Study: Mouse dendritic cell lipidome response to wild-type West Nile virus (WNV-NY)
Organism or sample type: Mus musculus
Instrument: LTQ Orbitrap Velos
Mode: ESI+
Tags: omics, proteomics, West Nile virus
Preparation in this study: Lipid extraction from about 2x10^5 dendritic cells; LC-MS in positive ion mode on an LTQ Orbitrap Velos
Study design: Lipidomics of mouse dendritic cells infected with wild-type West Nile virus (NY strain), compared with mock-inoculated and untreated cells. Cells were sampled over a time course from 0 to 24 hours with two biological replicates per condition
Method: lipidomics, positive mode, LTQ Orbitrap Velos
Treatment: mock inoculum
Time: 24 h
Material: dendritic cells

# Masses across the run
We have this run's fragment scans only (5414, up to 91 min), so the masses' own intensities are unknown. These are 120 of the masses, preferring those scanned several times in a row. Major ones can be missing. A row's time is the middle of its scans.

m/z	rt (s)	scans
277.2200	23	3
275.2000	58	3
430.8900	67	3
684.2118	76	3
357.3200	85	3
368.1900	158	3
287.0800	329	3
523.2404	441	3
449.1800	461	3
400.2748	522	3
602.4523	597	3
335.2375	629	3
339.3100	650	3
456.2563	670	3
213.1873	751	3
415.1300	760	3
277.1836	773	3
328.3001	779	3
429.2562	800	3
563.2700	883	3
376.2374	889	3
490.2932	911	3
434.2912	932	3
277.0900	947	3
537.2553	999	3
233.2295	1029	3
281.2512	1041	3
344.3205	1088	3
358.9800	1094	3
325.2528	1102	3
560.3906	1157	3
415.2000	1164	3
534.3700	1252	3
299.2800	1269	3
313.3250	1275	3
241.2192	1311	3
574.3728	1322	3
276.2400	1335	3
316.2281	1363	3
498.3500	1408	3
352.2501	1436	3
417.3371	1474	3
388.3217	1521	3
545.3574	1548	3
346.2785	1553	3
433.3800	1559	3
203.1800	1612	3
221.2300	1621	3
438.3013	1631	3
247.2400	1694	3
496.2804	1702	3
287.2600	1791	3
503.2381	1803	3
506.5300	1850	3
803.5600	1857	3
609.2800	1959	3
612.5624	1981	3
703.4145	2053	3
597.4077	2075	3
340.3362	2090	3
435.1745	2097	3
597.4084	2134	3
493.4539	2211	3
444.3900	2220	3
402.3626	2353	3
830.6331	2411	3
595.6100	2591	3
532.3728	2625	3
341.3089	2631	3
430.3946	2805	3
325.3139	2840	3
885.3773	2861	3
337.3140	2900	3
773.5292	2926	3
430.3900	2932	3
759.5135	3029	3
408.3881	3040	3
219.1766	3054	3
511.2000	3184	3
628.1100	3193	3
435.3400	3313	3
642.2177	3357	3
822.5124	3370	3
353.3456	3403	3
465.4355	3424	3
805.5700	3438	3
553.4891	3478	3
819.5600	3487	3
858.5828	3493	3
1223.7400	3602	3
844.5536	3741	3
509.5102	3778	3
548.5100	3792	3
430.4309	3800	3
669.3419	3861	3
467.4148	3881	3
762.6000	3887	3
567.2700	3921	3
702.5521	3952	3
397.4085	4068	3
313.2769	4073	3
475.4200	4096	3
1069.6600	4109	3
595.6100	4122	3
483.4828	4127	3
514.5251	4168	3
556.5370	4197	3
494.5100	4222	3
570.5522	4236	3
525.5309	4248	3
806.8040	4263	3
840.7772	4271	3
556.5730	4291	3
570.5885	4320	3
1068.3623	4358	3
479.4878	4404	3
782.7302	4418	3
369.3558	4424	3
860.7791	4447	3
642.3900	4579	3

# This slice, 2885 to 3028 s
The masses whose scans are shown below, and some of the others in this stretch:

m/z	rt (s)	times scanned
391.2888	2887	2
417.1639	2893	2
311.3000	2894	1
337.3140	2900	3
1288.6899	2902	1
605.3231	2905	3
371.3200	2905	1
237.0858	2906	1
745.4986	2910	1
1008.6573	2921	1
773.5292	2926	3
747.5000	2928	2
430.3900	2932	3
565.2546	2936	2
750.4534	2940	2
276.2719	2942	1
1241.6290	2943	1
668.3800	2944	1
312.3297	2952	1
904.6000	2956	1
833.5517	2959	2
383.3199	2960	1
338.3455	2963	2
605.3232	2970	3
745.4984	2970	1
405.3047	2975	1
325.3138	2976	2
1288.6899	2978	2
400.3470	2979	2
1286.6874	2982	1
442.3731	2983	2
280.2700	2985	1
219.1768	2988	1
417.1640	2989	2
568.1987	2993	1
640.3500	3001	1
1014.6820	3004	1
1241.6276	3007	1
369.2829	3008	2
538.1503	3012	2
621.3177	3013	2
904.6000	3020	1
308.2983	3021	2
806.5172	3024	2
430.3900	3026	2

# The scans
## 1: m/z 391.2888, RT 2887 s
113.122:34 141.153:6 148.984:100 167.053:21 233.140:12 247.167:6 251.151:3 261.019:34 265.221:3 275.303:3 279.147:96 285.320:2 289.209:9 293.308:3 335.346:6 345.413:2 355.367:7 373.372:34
Tentative composition C24H39O4+. This scan alone may not settle the call. Much of the strong signal is not assigned to this ion.

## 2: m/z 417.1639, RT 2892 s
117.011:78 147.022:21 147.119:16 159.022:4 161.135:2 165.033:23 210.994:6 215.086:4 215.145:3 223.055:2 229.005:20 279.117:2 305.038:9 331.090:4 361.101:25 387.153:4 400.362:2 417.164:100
Tentatively CC(C)(C)c1ccc(OP2OCC3(COP(O)OC3)CO2)c(C(C)(C)C)c1 or a related isomer (C19H30O6P2, [M+H]+).
Fragment ions: m/z 417.164 C19H31O6P2+ (precursor); m/z 387.153 C18H29O5P2+; m/z 361.101 C15H23O6P2+; m/z 331.090 C14H21O5P2+; m/z 305.038 C11H15O6P2+; m/z 229.005 C5H11O6P2+; m/z 215.086 C10H16O3P+; m/z 210.994 C5H9O5P2+; m/z 159.022 C6H8O3P+; m/z 147.119 C11H15+; m/z 147.022 C5H8O3P+
Structure candidates for C19H30O6P2 [M+H]+, most likely first: CC(C)(C)c1ccc(OP2OCC3(COP(O)OC3)CO2)c(C(C)(C)C)c1 35%; CC(C)(C)c1cccc(C(C)(C)C)c1OP1OCC2(COP(O)OC2)CO1 (in silico) 3%; none of these 62%

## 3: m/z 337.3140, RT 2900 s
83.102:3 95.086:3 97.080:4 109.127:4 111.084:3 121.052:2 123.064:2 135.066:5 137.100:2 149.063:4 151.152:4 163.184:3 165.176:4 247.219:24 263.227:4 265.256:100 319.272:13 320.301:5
Ion formula C22H41O2+; adduct and structure open. This scan alone may not settle the call.
Fragment ions: m/z 265.256 C18H33O+

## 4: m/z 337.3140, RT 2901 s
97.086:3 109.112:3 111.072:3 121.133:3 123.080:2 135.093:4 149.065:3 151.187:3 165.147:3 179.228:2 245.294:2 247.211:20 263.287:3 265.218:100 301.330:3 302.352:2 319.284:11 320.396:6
Ion formula C22H41O2+; adduct and structure open. This scan alone may not settle the call.

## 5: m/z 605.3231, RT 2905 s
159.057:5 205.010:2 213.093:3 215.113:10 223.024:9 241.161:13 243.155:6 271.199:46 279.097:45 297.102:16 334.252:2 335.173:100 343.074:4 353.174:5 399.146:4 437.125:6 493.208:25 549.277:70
[M+H]+ of C33H50O6P2, probably Bis (2,4-di-tert-butylphenyl) pentaerythritol diphosphite, CC(C)(C)c1ccc(OP2OCC3(CO2)COP(Oc2ccc(C(C)(C)C)cc2C(C)(C)C)OC3)c(C(C)(C)C)c1. Class: Benzene and substituted derivatives. This scan alone may not settle the call.
Fragment ions: m/z 241.161 C17H21O+
Structure candidates for C33H50O6P2 [M+H]+, most likely first: Bis (2,4-di-tert-butylphenyl) pentaerythritol diphosphite, CC(C)(C)c1ccc(OP2OCC3(CO2)COP(Oc2ccc(C(C)(C)C)cc2C(C)(C)C)OC3)c(C(C)(C)C)c1 73%; none of these 27%

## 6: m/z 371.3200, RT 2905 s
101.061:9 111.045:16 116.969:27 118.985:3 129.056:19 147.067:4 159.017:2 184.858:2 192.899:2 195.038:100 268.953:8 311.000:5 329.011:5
Ion formula C22H43O4+; adduct and structure open. Much of the strong signal is not assigned to this ion.

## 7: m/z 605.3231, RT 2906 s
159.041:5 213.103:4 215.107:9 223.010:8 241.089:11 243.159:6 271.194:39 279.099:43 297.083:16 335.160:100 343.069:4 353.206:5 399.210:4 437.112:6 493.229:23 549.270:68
Ion formula C33H51O6P2+; adduct and structure open. This scan alone may not settle the call.

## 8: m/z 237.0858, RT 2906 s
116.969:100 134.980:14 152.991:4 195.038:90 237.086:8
Reads as calcium adduct ion (CaC8H21O3S+).

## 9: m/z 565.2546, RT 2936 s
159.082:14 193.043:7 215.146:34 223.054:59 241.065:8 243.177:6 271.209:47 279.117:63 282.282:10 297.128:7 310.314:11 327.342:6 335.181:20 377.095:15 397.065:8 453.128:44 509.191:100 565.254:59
Tentative composition C29H43O7P2+.
Fragment ions: m/z 565.254 C29H43O7P2+ (precursor); m/z 509.191 C25H35O7P2+; m/z 453.128 C21H27O7P2+; m/z 397.065 C17H19O7P2+; m/z 377.095 C15H23O7P2+; m/z 335.181 C19H28O3P+; m/z 297.128 C15H22O4P+; m/z 279.117 C15H20O3P+; m/z 271.209 C19H27O+; m/z 243.177 C17H23O+; m/z 241.065 C11H14O4P+; m/z 223.054 C11H12O3P+; m/z 215.146 C15H19O+; m/z 159.082 C11H11O+

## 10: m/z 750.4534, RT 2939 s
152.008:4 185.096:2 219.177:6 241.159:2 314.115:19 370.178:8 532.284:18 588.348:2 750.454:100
C44H61N3NaO6+; most likely C44H61N3O6 as [M+Na]+. No structure assigned.
Fragment ions: m/z 750.454 C44H61N3NaO6+ (precursor); m/z 370.178 C18H25N3NaO4+; m/z 314.115 C14H17N3NaO4+; m/z 241.159 C15H22NaO+; m/z 219.177 C15H23O+; m/z 185.096 C11H14NaO+; m/z 152.008 C3H3N3NaO3+
Structure candidates for C44H61N3O6 [M+Na]+, most likely first: CC(C)(C)c1cc(Cn2c(=O)n(Cc3cc(C(C)(C)C)c(O)c(C(C)(C)C)c3)c(=O)n(Cc3cc(C(C)(C)C)c(O)c(C(C)(C)C)c3)c2=O)ccc1O 24%; CCCCc1cc(O)ccc1Cn1c(=O)n(Cc2cc(CCCC)c(O)c(CCCC)c2)c(=O)n(Cc2cc(CCCC)c(O)c(CCCC)c2)c1=O 3%; none of these 73%

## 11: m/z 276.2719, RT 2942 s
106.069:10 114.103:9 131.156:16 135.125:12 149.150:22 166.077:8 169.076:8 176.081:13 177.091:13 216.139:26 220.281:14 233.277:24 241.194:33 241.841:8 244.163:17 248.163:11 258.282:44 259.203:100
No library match. Formula: undetermined.

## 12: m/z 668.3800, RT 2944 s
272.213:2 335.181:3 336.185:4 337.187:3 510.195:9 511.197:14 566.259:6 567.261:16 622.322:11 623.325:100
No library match. Ranked ion formulas (unconfirmed): C31H59NO12P+, score 0.10; C36H55NNaO9+, score 0.09. Losses from the precursor: C2H7N to 623.325.

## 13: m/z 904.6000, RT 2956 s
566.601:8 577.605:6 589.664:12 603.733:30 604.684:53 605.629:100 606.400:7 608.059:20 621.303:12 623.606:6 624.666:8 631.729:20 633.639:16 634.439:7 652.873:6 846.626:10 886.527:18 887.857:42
Tentatively the lipid PI 38:4 (C47H83O13P, [M+NH4]+).

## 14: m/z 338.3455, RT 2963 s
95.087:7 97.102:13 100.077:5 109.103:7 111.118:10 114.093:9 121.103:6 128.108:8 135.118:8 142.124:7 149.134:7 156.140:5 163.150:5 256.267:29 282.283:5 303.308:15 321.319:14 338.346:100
Probably FA 22:1 amide, C22H43NO, as [M+H]+.
Fragment ions: m/z 338.346 C22H44NO+ (precursor); m/z 321.319 C22H41O+; m/z 303.308 C22H39+; m/z 282.283 C18H36NO+; m/z 256.267 C16H34NO+; m/z 163.150 C12H19+; m/z 156.140 C9H18NO+; m/z 149.134 C11H17+; m/z 142.124 C8H16NO+; m/z 135.118 C10H15+; m/z 128.108 C7H14NO+; m/z 121.103 C9H13+; m/z 114.093 C6H12NO+; m/z 111.118 C8H15+; m/z 109.103 C8H13+; m/z 100.077 C5H10NO+; m/z 97.102 C7H13+; m/z 95.087 C7H11+

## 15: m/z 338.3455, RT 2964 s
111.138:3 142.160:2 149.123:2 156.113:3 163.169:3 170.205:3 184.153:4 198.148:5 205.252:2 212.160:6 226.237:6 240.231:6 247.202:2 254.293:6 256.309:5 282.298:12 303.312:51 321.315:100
Ion formula C22H44NO+; adduct and structure open. This scan alone may not settle the call.

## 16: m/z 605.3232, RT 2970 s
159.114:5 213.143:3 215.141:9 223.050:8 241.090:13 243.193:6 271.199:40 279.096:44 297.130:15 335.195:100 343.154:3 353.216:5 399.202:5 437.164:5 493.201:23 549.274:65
[M+H]+ of C33H50O6P2, probably Bis (2,4-di-tert-butylphenyl) pentaerythritol diphosphite, CC(C)(C)c1ccc(OP2OCC3(CO2)COP(Oc2ccc(C(C)(C)C)cc2C(C)(C)C)OC3)c(C(C)(C)C)c1. Class: Benzene and substituted derivatives. This scan alone may not settle the call.
Fragment ions: m/z 353.216 C23H29O3+; m/z 297.130 C22H17O+; m/z 241.090 C15H13O3+
Structure candidates for C33H50O6P2 [M+H]+, most likely first: Bis (2,4-di-tert-butylphenyl) pentaerythritol diphosphite, CC(C)(C)c1ccc(OP2OCC3(CO2)COP(Oc2ccc(C(C)(C)C)cc2C(C)(C)C)OC3)c(C(C)(C)C)c1 73%; none of these 27%

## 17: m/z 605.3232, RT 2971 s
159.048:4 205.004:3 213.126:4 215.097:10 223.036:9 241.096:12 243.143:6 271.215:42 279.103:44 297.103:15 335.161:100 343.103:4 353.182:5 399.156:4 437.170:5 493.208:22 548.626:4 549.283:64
Ion formula C33H51O6P2+; adduct and structure open. This scan alone may not settle the call.

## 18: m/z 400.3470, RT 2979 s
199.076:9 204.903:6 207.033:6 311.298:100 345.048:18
Tentative composition C23H46NO4+.
Fragment ions: m/z 311.298 C20H39O2+

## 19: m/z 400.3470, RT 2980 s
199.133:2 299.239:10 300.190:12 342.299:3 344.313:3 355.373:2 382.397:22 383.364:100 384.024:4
Tentative composition C23H46NO4+. This scan alone may not settle the call. Much of the strong signal is not assigned to this ion.

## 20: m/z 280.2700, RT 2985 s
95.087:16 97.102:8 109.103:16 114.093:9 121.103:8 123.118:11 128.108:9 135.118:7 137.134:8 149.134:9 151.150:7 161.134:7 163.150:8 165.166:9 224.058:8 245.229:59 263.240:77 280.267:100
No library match. Formula: undetermined.

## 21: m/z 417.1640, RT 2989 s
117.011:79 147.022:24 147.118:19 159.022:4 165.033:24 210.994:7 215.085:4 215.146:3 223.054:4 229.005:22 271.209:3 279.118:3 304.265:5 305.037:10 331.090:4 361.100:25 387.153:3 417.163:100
Tentatively CC(C)(C)c1ccc(OP2OCC3(COP(O)OC3)CO2)c(C(C)(C)C)c1 or a related isomer (C19H30O6P2, [M+H]+).
Fragment ions: m/z 417.163 C19H31O6P2+ (precursor); m/z 361.100 C15H23O6P2+; m/z 331.090 C14H21O5P2+; m/z 305.037 C11H15O6P2+; m/z 229.005 C5H11O6P2+; m/z 223.054 C11H12O3P+; m/z 215.146 C15H19O+; m/z 215.085 C10H16O3P+; m/z 210.994 C5H9O5P2+; m/z 159.022 C6H8O3P+; m/z 147.118 C11H15+; m/z 147.022 C5H8O3P+
Structure candidates for C19H30O6P2 [M+H]+, most likely first: CC(C)(C)c1ccc(OP2OCC3(COP(O)OC3)CO2)c(C(C)(C)C)c1 35%; CC(C)(C)c1cccc(C(C)(C)C)c1OP1OCC2(COP(O)OC2)CO1 (in silico) 3%; none of these 62%

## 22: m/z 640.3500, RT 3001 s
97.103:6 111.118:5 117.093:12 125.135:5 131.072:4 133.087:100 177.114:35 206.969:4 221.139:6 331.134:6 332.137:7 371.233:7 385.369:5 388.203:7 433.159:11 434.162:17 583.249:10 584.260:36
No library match. Formula: undetermined. Fragments with one fitting formula: 133.087 C6H13O3+, 117.093 C6H13O2+, 97.103 C7H13+. Possible markers: 133.087 (polyethylene glycol unit).

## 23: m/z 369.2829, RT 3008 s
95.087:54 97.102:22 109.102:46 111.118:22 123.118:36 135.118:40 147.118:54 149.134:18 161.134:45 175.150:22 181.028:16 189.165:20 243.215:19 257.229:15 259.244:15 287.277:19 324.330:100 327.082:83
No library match. Formula: undetermined. Fragments with one fitting formula: 161.134 C12H17+, 149.134 C11H17+, 147.118 C11H15+, 135.118 C10H15+, 123.118 C9H15+, 111.118 C8H15+, 109.102 C8H13+, 97.102 C7H13+, 95.087 C7H11+.

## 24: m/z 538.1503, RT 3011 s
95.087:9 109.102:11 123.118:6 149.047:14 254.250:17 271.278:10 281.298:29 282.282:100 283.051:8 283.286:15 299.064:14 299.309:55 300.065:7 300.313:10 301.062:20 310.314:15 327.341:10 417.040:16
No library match. Formula: undetermined. Fragments with one fitting formula: 123.118 C9H15+, 109.102 C8H13+, 95.087 C7H11+.

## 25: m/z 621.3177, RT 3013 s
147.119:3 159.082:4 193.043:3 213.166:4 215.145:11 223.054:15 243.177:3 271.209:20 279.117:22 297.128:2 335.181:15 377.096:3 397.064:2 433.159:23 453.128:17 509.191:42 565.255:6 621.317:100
C33H51O7P2+; most likely C33H50O7P2 as [M+H]+. No structure assigned.
Fragment ions: m/z 621.317 C33H51O7P2+ (precursor); m/z 565.255 C29H43O7P2+; m/z 509.191 C25H35O7P2+; m/z 453.128 C21H27O7P2+; m/z 433.159 C19H31O7P2+; m/z 397.064 C17H19O7P2+; m/z 377.096 C15H23O7P2+; m/z 335.181 C19H28O3P+; m/z 297.128 C15H22O4P+; m/z 279.117 C15H20O3P+; m/z 271.209 C19H27O+; m/z 243.177 C17H23O+; m/z 223.054 C11H12O3P+; m/z 215.145 C15H19O+; m/z 213.166 C16H21+; m/z 159.082 C11H11O+; m/z 147.119 C11H15+

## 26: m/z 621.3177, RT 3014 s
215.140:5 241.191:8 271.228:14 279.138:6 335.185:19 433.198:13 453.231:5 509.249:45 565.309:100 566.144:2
Ion formula C33H51O7P2+; adduct and structure open. This scan alone may not settle the call.

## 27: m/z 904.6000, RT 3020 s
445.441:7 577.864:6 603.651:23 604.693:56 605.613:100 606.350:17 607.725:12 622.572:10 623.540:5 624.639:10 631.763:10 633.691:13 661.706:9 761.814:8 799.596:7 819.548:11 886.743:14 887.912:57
Tentative composition C47H87NO13P+.

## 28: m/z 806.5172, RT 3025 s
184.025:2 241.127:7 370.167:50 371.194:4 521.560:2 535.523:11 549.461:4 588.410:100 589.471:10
C48H69N3NaO6+; most likely C48H69N3O6 as [M+Na]+. No structure assigned. Class: Benzene and substituted derivatives. This scan alone may not settle the call.
Fragment ions: m/z 370.167 C19H25NNaO5+

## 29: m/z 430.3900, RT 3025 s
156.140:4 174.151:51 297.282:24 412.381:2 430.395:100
Ion formula C25H52NO4+; adduct and structure open. Class: Fatty Acyls.
Fragment ions: m/z 430.395 C25H52NO4+ (precursor); m/z 297.282 C19H37O2+; m/z 174.151 C9H20NO2+; m/z 156.140 C9H18NO+

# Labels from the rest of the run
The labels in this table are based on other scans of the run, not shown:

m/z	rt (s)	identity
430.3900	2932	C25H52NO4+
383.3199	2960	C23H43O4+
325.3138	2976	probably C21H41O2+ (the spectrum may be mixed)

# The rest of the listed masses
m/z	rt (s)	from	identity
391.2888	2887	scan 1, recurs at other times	tentatively C24H39O4+ (the spectrum may be mixed) (perhaps background, or a peak's tail)
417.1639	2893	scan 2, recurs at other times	tentatively CC(C)(C)c1ccc(OP2OCC3(COP(O)OC3)CO2)c(C(C)(C)C)c1 or an isomer, C19H30O6P2 [M+H]+, usually a lab contaminant (perhaps background, or a peak's tail)
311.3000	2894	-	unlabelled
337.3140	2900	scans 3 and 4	probably C22H41O2+
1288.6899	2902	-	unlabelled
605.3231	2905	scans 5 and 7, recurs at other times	likely Bis (2,4-di-tert-butylphenyl) pentaerythritol diphosphite, C33H50O6P2 [M+H]+, usually a lab contaminant (perhaps background, or a peak's tail)
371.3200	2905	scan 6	probably C22H43O4+ (the spectrum may be mixed)
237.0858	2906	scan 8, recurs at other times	probably a calcium adduct ion (perhaps background, or a peak's tail)
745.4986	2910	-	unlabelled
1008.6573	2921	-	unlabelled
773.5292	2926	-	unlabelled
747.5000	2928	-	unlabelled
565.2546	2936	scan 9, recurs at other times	tentatively C29H43O7P2+ (perhaps background, or a peak's tail)
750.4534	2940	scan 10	probably C44H61N3O6 [M+Na]+
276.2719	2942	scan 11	unlabelled
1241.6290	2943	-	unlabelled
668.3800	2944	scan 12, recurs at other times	unlabelled (perhaps background, or a peak's tail)
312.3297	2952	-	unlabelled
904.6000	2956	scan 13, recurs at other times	tentatively PI 38:4, C47H83O13P [M+NH4]+ (perhaps background, or a peak's tail)
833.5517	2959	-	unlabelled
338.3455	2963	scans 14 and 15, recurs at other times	likely FA 22:1 amide, C22H43NO [M+H]+, usually a lab contaminant (perhaps background, or a peak's tail)
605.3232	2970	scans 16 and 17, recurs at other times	likely Bis (2,4-di-tert-butylphenyl) pentaerythritol diphosphite, C33H50O6P2 [M+H]+, usually a lab contaminant (perhaps background, or a peak's tail)
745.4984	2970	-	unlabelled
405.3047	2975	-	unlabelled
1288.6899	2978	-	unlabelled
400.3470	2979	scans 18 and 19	tentatively C23H46NO4+
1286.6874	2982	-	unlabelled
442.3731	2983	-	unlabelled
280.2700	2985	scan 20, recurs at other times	unlabelled (perhaps background, or a peak's tail)
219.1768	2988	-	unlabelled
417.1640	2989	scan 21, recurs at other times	tentatively CC(C)(C)c1ccc(OP2OCC3(COP(O)OC3)CO2)c(C(C)(C)C)c1 or an isomer, C19H30O6P2 [M+H]+, usually a lab contaminant (perhaps background, or a peak's tail)
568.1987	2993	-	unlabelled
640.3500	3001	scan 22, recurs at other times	unlabelled (perhaps background, or a peak's tail)
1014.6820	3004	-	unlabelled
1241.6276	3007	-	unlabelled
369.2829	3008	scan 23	unlabelled
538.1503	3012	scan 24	unlabelled
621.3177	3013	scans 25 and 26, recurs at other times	probably C33H50O7P2 [M+H]+ (perhaps background, or a peak's tail)
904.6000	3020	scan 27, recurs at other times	tentatively C47H87NO13P+ (perhaps background, or a peak's tail)
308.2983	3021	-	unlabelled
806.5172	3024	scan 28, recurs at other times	probably C48H69N3O6 [M+Na]+ (perhaps background, or a peak's tail)
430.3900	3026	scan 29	C25H52NO4+